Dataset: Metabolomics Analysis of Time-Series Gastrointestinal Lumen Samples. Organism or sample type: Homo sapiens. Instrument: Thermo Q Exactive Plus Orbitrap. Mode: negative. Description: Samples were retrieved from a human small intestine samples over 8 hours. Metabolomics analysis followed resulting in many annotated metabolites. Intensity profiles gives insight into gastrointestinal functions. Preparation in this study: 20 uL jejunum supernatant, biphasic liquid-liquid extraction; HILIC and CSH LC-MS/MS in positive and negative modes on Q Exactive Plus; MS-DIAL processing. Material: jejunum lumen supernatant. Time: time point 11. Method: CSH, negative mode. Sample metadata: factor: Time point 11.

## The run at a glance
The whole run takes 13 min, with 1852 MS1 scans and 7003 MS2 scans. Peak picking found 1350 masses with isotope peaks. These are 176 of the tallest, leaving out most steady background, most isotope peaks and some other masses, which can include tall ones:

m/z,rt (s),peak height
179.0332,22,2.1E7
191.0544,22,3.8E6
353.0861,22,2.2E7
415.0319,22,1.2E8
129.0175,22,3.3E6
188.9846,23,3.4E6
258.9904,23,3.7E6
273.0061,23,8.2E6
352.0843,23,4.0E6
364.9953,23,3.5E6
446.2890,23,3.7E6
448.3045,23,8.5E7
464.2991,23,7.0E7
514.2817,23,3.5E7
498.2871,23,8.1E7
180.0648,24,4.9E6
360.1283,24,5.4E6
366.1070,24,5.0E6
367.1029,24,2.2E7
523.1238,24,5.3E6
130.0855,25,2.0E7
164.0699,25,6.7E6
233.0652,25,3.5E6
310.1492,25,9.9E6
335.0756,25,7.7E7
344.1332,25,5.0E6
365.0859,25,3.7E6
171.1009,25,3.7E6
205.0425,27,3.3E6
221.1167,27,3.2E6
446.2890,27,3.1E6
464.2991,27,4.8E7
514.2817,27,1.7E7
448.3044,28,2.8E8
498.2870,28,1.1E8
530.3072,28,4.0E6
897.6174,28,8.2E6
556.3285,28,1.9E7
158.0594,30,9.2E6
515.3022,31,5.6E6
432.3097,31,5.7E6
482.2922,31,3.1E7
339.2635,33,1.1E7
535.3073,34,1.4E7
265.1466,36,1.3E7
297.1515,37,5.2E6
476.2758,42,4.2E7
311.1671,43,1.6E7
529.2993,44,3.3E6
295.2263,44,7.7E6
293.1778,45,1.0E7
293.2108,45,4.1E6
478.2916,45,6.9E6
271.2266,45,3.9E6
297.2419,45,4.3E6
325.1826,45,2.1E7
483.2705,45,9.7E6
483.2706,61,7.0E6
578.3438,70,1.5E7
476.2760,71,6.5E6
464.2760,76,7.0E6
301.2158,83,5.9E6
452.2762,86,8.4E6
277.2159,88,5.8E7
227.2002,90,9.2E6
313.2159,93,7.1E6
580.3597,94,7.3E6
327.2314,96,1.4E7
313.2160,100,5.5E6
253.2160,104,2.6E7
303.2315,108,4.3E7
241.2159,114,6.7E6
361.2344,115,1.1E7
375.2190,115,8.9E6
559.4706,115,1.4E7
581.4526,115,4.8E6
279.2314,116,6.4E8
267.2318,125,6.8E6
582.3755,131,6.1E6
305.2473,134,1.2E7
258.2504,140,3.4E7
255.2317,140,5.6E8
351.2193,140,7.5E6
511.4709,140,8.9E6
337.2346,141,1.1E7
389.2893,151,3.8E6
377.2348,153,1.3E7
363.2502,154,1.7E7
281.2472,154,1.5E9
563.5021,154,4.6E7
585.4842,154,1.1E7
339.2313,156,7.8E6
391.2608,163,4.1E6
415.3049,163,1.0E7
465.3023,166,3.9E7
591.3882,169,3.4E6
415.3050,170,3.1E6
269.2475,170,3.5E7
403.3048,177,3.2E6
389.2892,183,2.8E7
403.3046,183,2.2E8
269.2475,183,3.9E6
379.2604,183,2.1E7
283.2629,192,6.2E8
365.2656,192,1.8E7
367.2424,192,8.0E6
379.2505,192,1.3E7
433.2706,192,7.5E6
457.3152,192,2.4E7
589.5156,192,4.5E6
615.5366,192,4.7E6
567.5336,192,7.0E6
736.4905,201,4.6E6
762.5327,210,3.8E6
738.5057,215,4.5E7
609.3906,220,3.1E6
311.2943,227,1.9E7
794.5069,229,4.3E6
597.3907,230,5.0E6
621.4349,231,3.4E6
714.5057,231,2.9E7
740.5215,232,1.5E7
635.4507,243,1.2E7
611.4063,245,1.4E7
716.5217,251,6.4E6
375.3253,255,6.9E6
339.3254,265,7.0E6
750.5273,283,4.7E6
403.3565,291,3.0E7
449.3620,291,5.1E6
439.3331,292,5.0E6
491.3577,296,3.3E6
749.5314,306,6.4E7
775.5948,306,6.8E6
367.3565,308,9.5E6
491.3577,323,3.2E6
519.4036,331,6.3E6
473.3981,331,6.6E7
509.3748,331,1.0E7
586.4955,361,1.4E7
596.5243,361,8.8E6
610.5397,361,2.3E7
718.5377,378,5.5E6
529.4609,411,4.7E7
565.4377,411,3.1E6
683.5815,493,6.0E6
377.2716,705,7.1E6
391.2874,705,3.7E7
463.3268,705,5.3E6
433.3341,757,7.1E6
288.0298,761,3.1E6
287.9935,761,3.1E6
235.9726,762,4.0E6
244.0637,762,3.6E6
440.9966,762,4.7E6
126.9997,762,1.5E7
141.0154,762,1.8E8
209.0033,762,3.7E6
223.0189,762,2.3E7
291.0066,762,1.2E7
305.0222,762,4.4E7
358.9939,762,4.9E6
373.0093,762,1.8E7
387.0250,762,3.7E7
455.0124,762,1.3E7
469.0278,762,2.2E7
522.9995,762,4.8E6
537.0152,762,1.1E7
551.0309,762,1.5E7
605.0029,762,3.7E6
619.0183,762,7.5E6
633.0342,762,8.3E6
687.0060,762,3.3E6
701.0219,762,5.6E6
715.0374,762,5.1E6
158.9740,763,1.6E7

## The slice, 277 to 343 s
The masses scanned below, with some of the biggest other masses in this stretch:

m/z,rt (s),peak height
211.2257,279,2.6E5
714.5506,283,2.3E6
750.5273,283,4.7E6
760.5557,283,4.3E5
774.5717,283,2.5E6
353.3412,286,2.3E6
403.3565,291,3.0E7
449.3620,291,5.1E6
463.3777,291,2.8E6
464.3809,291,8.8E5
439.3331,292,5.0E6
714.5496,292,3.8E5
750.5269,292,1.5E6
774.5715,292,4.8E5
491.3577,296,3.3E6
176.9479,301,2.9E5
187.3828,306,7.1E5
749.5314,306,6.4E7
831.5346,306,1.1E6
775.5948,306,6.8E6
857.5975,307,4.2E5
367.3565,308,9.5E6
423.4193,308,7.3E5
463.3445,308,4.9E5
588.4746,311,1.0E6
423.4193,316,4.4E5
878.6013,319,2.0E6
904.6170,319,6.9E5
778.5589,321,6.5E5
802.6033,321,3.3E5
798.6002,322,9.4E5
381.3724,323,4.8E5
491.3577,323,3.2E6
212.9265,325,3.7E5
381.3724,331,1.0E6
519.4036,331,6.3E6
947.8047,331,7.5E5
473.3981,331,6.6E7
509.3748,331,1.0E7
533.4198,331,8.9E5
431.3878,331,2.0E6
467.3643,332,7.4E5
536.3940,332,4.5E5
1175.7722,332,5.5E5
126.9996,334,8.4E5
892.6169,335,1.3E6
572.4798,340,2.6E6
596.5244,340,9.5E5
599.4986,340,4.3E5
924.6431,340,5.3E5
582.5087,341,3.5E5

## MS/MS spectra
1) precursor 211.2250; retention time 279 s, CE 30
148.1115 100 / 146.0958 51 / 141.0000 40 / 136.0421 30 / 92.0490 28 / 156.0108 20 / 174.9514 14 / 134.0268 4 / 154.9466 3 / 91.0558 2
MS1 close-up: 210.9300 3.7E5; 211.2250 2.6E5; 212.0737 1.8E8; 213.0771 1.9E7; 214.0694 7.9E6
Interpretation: No confident formula. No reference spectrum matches. The spectrum may be mixed.

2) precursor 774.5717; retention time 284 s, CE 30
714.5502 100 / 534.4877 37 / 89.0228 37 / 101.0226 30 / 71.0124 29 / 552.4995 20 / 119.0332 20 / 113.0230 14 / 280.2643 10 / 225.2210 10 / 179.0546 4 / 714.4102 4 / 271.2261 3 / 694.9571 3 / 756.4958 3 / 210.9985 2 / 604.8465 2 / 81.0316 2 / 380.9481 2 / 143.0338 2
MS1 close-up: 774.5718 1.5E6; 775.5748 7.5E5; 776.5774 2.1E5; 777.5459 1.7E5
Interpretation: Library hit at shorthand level: HexCer 34:1;O3 | C40H77NO9 | [M+CH3COO]-.
Assigned peaks: 714.5502 = C40H76NO9- (loss of C2H4O2); 534.4877 = C34H64NO3-; 271.2261 = C16H31O3-; 225.2210 = C15H29O-; 179.0546 = C6H11O6-; 143.0338 = C6H7O4-; 119.0332 = C4H7O4-; 113.0230 = C5H5O3-; 101.0226 = C4H5O3-; 89.0228 = C3H5O3-; 71.0124 = C3H3O2-

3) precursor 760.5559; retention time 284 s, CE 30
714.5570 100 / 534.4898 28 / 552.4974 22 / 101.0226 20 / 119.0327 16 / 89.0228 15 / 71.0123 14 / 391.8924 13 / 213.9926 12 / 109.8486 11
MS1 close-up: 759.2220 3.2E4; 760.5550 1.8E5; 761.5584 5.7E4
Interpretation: Comes out with scan 2, and the two masses fit one molecule, C40H77NO9, as [M+CH3COO]- there and [M+HCOO]- here. So this ion is probably C41H78NO11-.

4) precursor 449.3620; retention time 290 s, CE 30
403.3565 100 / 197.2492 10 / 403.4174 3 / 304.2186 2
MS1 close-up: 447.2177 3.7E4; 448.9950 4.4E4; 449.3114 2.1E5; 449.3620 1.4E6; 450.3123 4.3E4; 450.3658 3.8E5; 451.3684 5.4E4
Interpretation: Ion formula C28H49O4-; adduct and structure open. (p = 0.96).
Assigned peaks: 403.3565 = C27H47O2- (loss of CH2O2)

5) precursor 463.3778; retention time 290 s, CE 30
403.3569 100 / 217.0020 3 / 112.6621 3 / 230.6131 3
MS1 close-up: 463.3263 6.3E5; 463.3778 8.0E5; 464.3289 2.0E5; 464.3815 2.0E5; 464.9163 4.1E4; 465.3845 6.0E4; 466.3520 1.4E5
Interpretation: Best ion formula, uncertain: C29H51O4-. (p = 0.76).
Assigned peaks: 403.3569 = C27H47O2- (loss of C2H4O2)

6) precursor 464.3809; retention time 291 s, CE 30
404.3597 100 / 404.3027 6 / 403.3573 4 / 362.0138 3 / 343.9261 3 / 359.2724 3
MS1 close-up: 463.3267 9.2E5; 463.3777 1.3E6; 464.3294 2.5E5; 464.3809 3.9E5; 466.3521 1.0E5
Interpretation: Best ion formula, uncertain: C29H51O4-. The selected precursor is its M+1 isotope peak.

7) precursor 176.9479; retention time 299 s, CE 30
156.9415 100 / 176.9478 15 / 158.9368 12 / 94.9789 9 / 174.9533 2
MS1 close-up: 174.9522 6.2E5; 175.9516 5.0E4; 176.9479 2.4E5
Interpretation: Precursor loses H2O to 158.9368, HF to 156.9415. No confident formula. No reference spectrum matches.

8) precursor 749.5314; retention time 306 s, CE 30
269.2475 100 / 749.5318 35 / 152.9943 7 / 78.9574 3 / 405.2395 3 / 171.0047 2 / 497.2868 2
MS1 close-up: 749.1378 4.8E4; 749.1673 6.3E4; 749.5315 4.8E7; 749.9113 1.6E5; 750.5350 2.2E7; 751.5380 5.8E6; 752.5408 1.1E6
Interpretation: Fragments are those of a phosphatidylglycerol (or its isomer BMP). Mass fits PG 17:0_17:0, C40H79O10P, as [M-H]-.
Assigned peaks: 749.5318 = C40H78O10P- (precursor); 269.2475 = C17H33O2-; 152.9943 = C3H6O5P-

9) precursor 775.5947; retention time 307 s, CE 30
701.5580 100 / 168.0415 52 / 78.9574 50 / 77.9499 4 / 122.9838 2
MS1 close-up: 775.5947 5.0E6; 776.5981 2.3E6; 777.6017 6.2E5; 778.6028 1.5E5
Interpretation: Likely formula C40H81N2O6P ([M+CH3COO]-, ion C42H84N2O8P-). (p = 1.00).
Assigned peaks: 701.5580 = C39H78N2O6P- (loss of C3H6O2); 168.0415 = C4H11NO4P-; 78.9574 = O3P-

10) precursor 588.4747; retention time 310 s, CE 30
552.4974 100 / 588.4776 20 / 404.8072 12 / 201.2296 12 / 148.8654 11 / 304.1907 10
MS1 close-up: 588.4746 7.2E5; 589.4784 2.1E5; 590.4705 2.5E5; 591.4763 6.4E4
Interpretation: Precursor loses HCl to 552.4974. Tentative formulas, best first: C34H67ClNO4- 0.14. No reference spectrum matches.

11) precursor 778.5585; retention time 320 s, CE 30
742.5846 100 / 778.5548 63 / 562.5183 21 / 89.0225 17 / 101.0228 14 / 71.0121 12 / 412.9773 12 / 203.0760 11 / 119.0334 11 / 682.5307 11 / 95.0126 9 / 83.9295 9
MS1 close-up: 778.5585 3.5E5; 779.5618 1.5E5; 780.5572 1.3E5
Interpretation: Best ion formula, uncertain: C42H81ClNO9-. This ion alone may not settle the call.

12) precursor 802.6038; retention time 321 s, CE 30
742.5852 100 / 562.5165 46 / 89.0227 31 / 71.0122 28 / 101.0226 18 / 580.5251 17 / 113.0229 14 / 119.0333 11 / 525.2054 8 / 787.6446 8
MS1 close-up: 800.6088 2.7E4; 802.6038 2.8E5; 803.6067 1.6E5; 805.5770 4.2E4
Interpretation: Ion formula C44H84NO11-; adduct and structure open.

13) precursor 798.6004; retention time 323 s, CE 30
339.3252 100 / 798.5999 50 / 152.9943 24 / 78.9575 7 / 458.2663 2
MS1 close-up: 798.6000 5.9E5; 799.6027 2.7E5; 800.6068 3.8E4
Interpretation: Likely formula C45H86NO8P ([M-H]-, ion C45H85NO8P-). (p = 1.00).
Ranked candidates for C45H86NO8P [M-H]-: CCCCCC=CCC=CCCCCCCCC(=O)NCCOP(=O)(O)OCC(O)COC(=O)CCCCCCCCCCCCCCCCCCCCC, p=44%; CCCC=CCC=CCCCCCCCC(=O)NCCOP(=O)(O)OCC(O)COC(=O)CCCCCCCCCCCCCCCCCCCCCCC, p=6%; CCCCCC=CCC=CCCCCCCCCCCCC(=O)NCCOP(=O)(O)OCC(O)COC(=O)CCCCCCCCCCCCCCCCC, p=4%; CCCCC=CCC=CCCCCCCCC(=O)NCCOP(=O)(O)OCC(O)COC(=O)CCCCCCCCCCCCCCCCCCCCCC, p=3%; not listed, p=43%
Assigned peaks: 798.5999 = C45H85NO8P- (precursor); 339.3252 = C22H43O2-; 152.9943 = C3H6O5P-; 78.9575 = O3P-

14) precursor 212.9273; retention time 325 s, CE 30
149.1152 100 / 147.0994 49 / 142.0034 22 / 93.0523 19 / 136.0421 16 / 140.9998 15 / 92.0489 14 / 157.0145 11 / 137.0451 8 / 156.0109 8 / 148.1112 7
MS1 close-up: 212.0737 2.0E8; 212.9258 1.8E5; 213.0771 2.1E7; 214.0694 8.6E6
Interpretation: No confident formula. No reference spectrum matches. The spectrum may be mixed.

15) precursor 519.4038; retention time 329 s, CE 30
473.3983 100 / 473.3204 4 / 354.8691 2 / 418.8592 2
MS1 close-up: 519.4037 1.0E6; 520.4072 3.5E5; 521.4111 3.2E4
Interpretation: Ion formula C32H55O5-; adduct and structure open. (p = 0.95).
Assigned peaks: 473.3983 = C31H53O3- (loss of CH2O2)

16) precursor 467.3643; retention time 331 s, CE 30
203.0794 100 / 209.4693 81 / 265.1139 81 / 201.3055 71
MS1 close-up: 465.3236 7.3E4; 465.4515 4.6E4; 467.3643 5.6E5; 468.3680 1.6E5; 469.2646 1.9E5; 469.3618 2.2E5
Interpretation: Best ion formula, uncertain: C29H52ClO2-. This ion alone may not settle the call. Much of the strong signal is not assigned to this ion.

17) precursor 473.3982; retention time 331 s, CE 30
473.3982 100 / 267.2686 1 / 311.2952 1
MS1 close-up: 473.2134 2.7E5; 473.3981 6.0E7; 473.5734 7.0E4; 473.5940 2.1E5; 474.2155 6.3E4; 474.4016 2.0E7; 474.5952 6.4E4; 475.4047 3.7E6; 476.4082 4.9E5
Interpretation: Comes out with scan 15, and the two masses fit one molecule, C31H54O3, as [M+HCOO]- there and [M-H]- here. The ion is then C31H53O3-.
Ranked candidates for C31H54O3 [M-H]-: octadecyl 3-(3-tert-butyl-4-hydroxyphenyl)propanoate, CCCCCCCCCCCCCCCCCCOC(=O)CCc1ccc(O)c(C(C)(C)C)c1, p=24%; CCCCCCCCCCCCCCCCCOC(=O)CCc1cc(C)c(O)c(C(C)(C)C)c1, p=3%; octadecyl 3-(2-tert-butyl-4-hydroxyphenyl)propanoate, CCCCCCCCCCCCCCCCCCOC(=O)CCc1ccc(O)cc1C(C)(C)C, p=3%; not listed, p=70%
Assigned peaks: 473.3982 = C31H53O3- (precursor); 267.2686 = C18H35O-

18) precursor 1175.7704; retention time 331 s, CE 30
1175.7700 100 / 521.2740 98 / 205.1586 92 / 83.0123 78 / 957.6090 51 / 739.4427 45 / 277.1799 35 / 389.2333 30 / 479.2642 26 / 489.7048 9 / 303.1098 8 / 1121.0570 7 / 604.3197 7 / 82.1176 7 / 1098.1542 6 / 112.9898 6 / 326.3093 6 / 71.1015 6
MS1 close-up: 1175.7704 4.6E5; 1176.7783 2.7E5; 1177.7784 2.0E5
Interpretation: Level 3: C73H108O12 | [M-H]- | Antioxidant 1010 or isomer | c1(CCC(=O)OCC(COC(=O)CCc2cc(C(C)(C)C)c(O)c(C(C)(C)C)c2)(COC(=O)CCc2cc(C(C)(C)C)c(O)c(C(C)(C)C)c2)COC(=O)CCc2cc(C(C)(C)C)c(O)c(C(C)(C)C)c2)cc(C(C)(C)C)c(O)c(C(C)(C)C)c1.
Assigned peaks: 1175.7700 = C73H107O12- (precursor); 277.1799 = C17H25O3-; 205.1586 = C14H21O-; 83.0123 = C4H3O2-

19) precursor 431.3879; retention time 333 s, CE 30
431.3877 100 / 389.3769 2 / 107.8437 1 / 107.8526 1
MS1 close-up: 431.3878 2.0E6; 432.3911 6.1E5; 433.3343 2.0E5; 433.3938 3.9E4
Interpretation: [M-H]- of C29H52O2; a weak lead is 5-Tricosyl-1,3-benzenediol, CCCCCCCCCCCCCCCCCCCCCCCc1cc(O)cc(O)c1 or something close to it.

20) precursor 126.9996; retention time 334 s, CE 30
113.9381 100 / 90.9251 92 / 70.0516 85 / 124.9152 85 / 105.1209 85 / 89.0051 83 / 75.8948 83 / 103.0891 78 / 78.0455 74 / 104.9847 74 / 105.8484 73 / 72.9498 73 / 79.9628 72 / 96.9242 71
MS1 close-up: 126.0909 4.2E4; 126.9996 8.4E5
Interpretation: Likely inorganic or metal-containing ion. (p = 0.65)

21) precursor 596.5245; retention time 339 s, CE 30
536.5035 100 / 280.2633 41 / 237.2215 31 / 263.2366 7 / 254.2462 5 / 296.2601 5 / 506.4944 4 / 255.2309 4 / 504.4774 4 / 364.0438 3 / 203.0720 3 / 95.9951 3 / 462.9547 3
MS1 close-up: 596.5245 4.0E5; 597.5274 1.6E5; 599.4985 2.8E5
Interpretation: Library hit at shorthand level: Cer 34:1;O2 | C34H67NO3 | [M+CH3COO]-.
Assigned peaks: 280.2633 = C18H34NO-; 263.2366 = C18H31O-; 255.2309 = C16H31O2-; 254.2462 = C16H32NO-; 237.2215 = C16H29O-

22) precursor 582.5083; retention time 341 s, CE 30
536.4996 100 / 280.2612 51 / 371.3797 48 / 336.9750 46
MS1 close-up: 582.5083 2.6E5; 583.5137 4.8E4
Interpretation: Appears at about the same time as scan 21, and the two masses fit one molecule, C34H67NO3, as [M+CH3COO]- there and [M+HCOO]- here. The ion is then C35H68NO5-.
Assigned peaks: 536.4996 = C34H66NO3- (loss of CH2O2); 280.2612 = C18H34NO-

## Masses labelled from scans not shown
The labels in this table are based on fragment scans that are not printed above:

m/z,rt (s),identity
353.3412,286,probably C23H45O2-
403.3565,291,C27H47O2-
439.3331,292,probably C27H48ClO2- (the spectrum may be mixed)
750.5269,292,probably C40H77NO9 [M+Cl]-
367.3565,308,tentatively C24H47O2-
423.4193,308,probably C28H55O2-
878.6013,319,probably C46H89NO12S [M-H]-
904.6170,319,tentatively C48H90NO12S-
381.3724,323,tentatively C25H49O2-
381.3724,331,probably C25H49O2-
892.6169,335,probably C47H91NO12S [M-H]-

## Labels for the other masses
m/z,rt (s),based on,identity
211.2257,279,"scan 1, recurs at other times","unknown (perhaps background, or a peak's tail)"
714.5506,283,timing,probably [M-H]- of the molecule that gives 774.5717 (putatively HexCer 34:1;O3)
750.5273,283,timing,probably [M+Cl]- of the molecule that gives 774.5717 (putatively HexCer 34:1;O3)
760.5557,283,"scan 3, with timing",probably [M+HCOO]- of the molecule that gives 774.5717 (putatively HexCer 34:1;O3)
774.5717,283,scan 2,"putatively HexCer 34:1;O3, C40H77NO9 [M+CH3COO]-"
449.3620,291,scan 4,C28H49O4-
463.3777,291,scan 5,tentatively C29H51O4-
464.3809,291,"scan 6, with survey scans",probably an isotope peak of 463.3777
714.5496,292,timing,probably [M-H]- of the molecule that gives 750.5269 (C40H77NO9)
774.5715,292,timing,probably [M+CH3COO]- of the molecule that gives 750.5269 (C40H77NO9)
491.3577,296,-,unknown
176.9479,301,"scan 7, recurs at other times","unknown (perhaps background, or a peak's tail)"
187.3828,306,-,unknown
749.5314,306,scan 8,"PG 17:0_17:0 or its isomer BMP, C40H79O10P [M-H]-"
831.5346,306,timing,probably [M-H+CH3COONa]- of the molecule that gives 749.5314 (PG 17:0_17:0 or its isomer BMP)
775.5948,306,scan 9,probably C40H81N2O6P [M+CH3COO]-
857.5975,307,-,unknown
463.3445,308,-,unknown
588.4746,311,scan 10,unknown
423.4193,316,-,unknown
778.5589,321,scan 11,tentatively C42H81ClNO9-
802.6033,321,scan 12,probably C44H84NO11-
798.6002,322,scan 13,probably C45H86NO8P [M-H]-
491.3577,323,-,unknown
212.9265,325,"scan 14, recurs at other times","unknown (perhaps background, or a peak's tail)"
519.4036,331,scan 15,"C32H55O5-, which with 473.3981, 533.4198, 509.3748, 536.3940 and 947.8047 fits [M+HCOO]- of C31H54O3"
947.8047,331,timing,probably [2M-H]- of the molecule that gives 519.4036 (C31H54O3)
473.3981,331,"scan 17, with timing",probably [M-H]- of the molecule that gives 519.4036 (C31H54O3)
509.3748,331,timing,probably [M+Cl]- of the molecule that gives 519.4036 (C31H54O3)
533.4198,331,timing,probably [M+CH3COO]- of the molecule that gives 519.4036 (C31H54O3)
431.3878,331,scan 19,"tentatively 5-Tricosyl-1,3-benzenediol or an isomer, C29H52O2 [M-H]-"
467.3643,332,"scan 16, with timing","probably [M+Cl]- of the molecule that gives 431.3878 (tentatively 5-Tricosyl-1,3-benzenediol or an isomer)"
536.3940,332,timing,probably [M+NO3]- of the molecule that gives 519.4036 (C31H54O3)
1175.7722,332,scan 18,"tentatively Antioxidant 1010 or an isomer, C73H108O12 [M-H]-, usually a lab contaminant"
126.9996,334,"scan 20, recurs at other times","probably an inorganic or metal-containing ion (perhaps background, or a peak's tail)"
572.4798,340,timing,probably [M+Cl]- of the molecule that gives 596.5244 (putatively Cer 34:1;O2)
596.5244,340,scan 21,"putatively Cer 34:1;O2, C34H67NO3 [M+CH3COO]-"
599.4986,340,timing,probably [M+NO3]- of the molecule that gives 596.5244 (putatively Cer 34:1;O2)
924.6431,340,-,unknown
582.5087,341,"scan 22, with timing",probably [M+HCOO]- of the molecule that gives 596.5244 (putatively Cer 34:1;O2)

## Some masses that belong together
- At 283 s, 4 masses probably come from one molecule, putatively HexCer 34:1;O3 (C40H77NO9): 774.5717 [M+CH3COO]-, 714.5506 [M-H]-, 760.5557 [M+HCOO]- and 750.5273 [M+Cl]-.
- At 292 s, 3 masses probably come from one molecule, C40H77NO9: 750.5269 [M+Cl]-, 714.5496 [M-H]- and 774.5715 [M+CH3COO]-.
- At 306 s, 2 masses probably come from one molecule, PG 17:0_17:0 or its isomer BMP (C40H79O10P): 749.5314 [M-H]- and 831.5346 [M-H+CH3COONa]-.
- At 331 s, 6 masses probably come from one molecule, C31H54O3: 519.4036 [M+HCOO]-, 473.3981 [M-H]-, 533.4198 [M+CH3COO]-, 509.3748 [M+Cl]-, 536.3940 [M+NO3]- and 947.8047 [2M-H]-.
- At 331 s, 2 masses probably come from one molecule, tentatively 5-Tricosyl-1,3-benzenediol or an isomer (C29H52O2): 431.3878 [M-H]- and 467.3643 [M+Cl]-.
- At 340 s, 4 masses probably come from one molecule, putatively Cer 34:1;O2 (C34H67NO3): 596.5244 [M+CH3COO]-, 582.5087 [M+HCOO]-, 572.4798 [M+Cl]- and 599.4986 [M+NO3]-.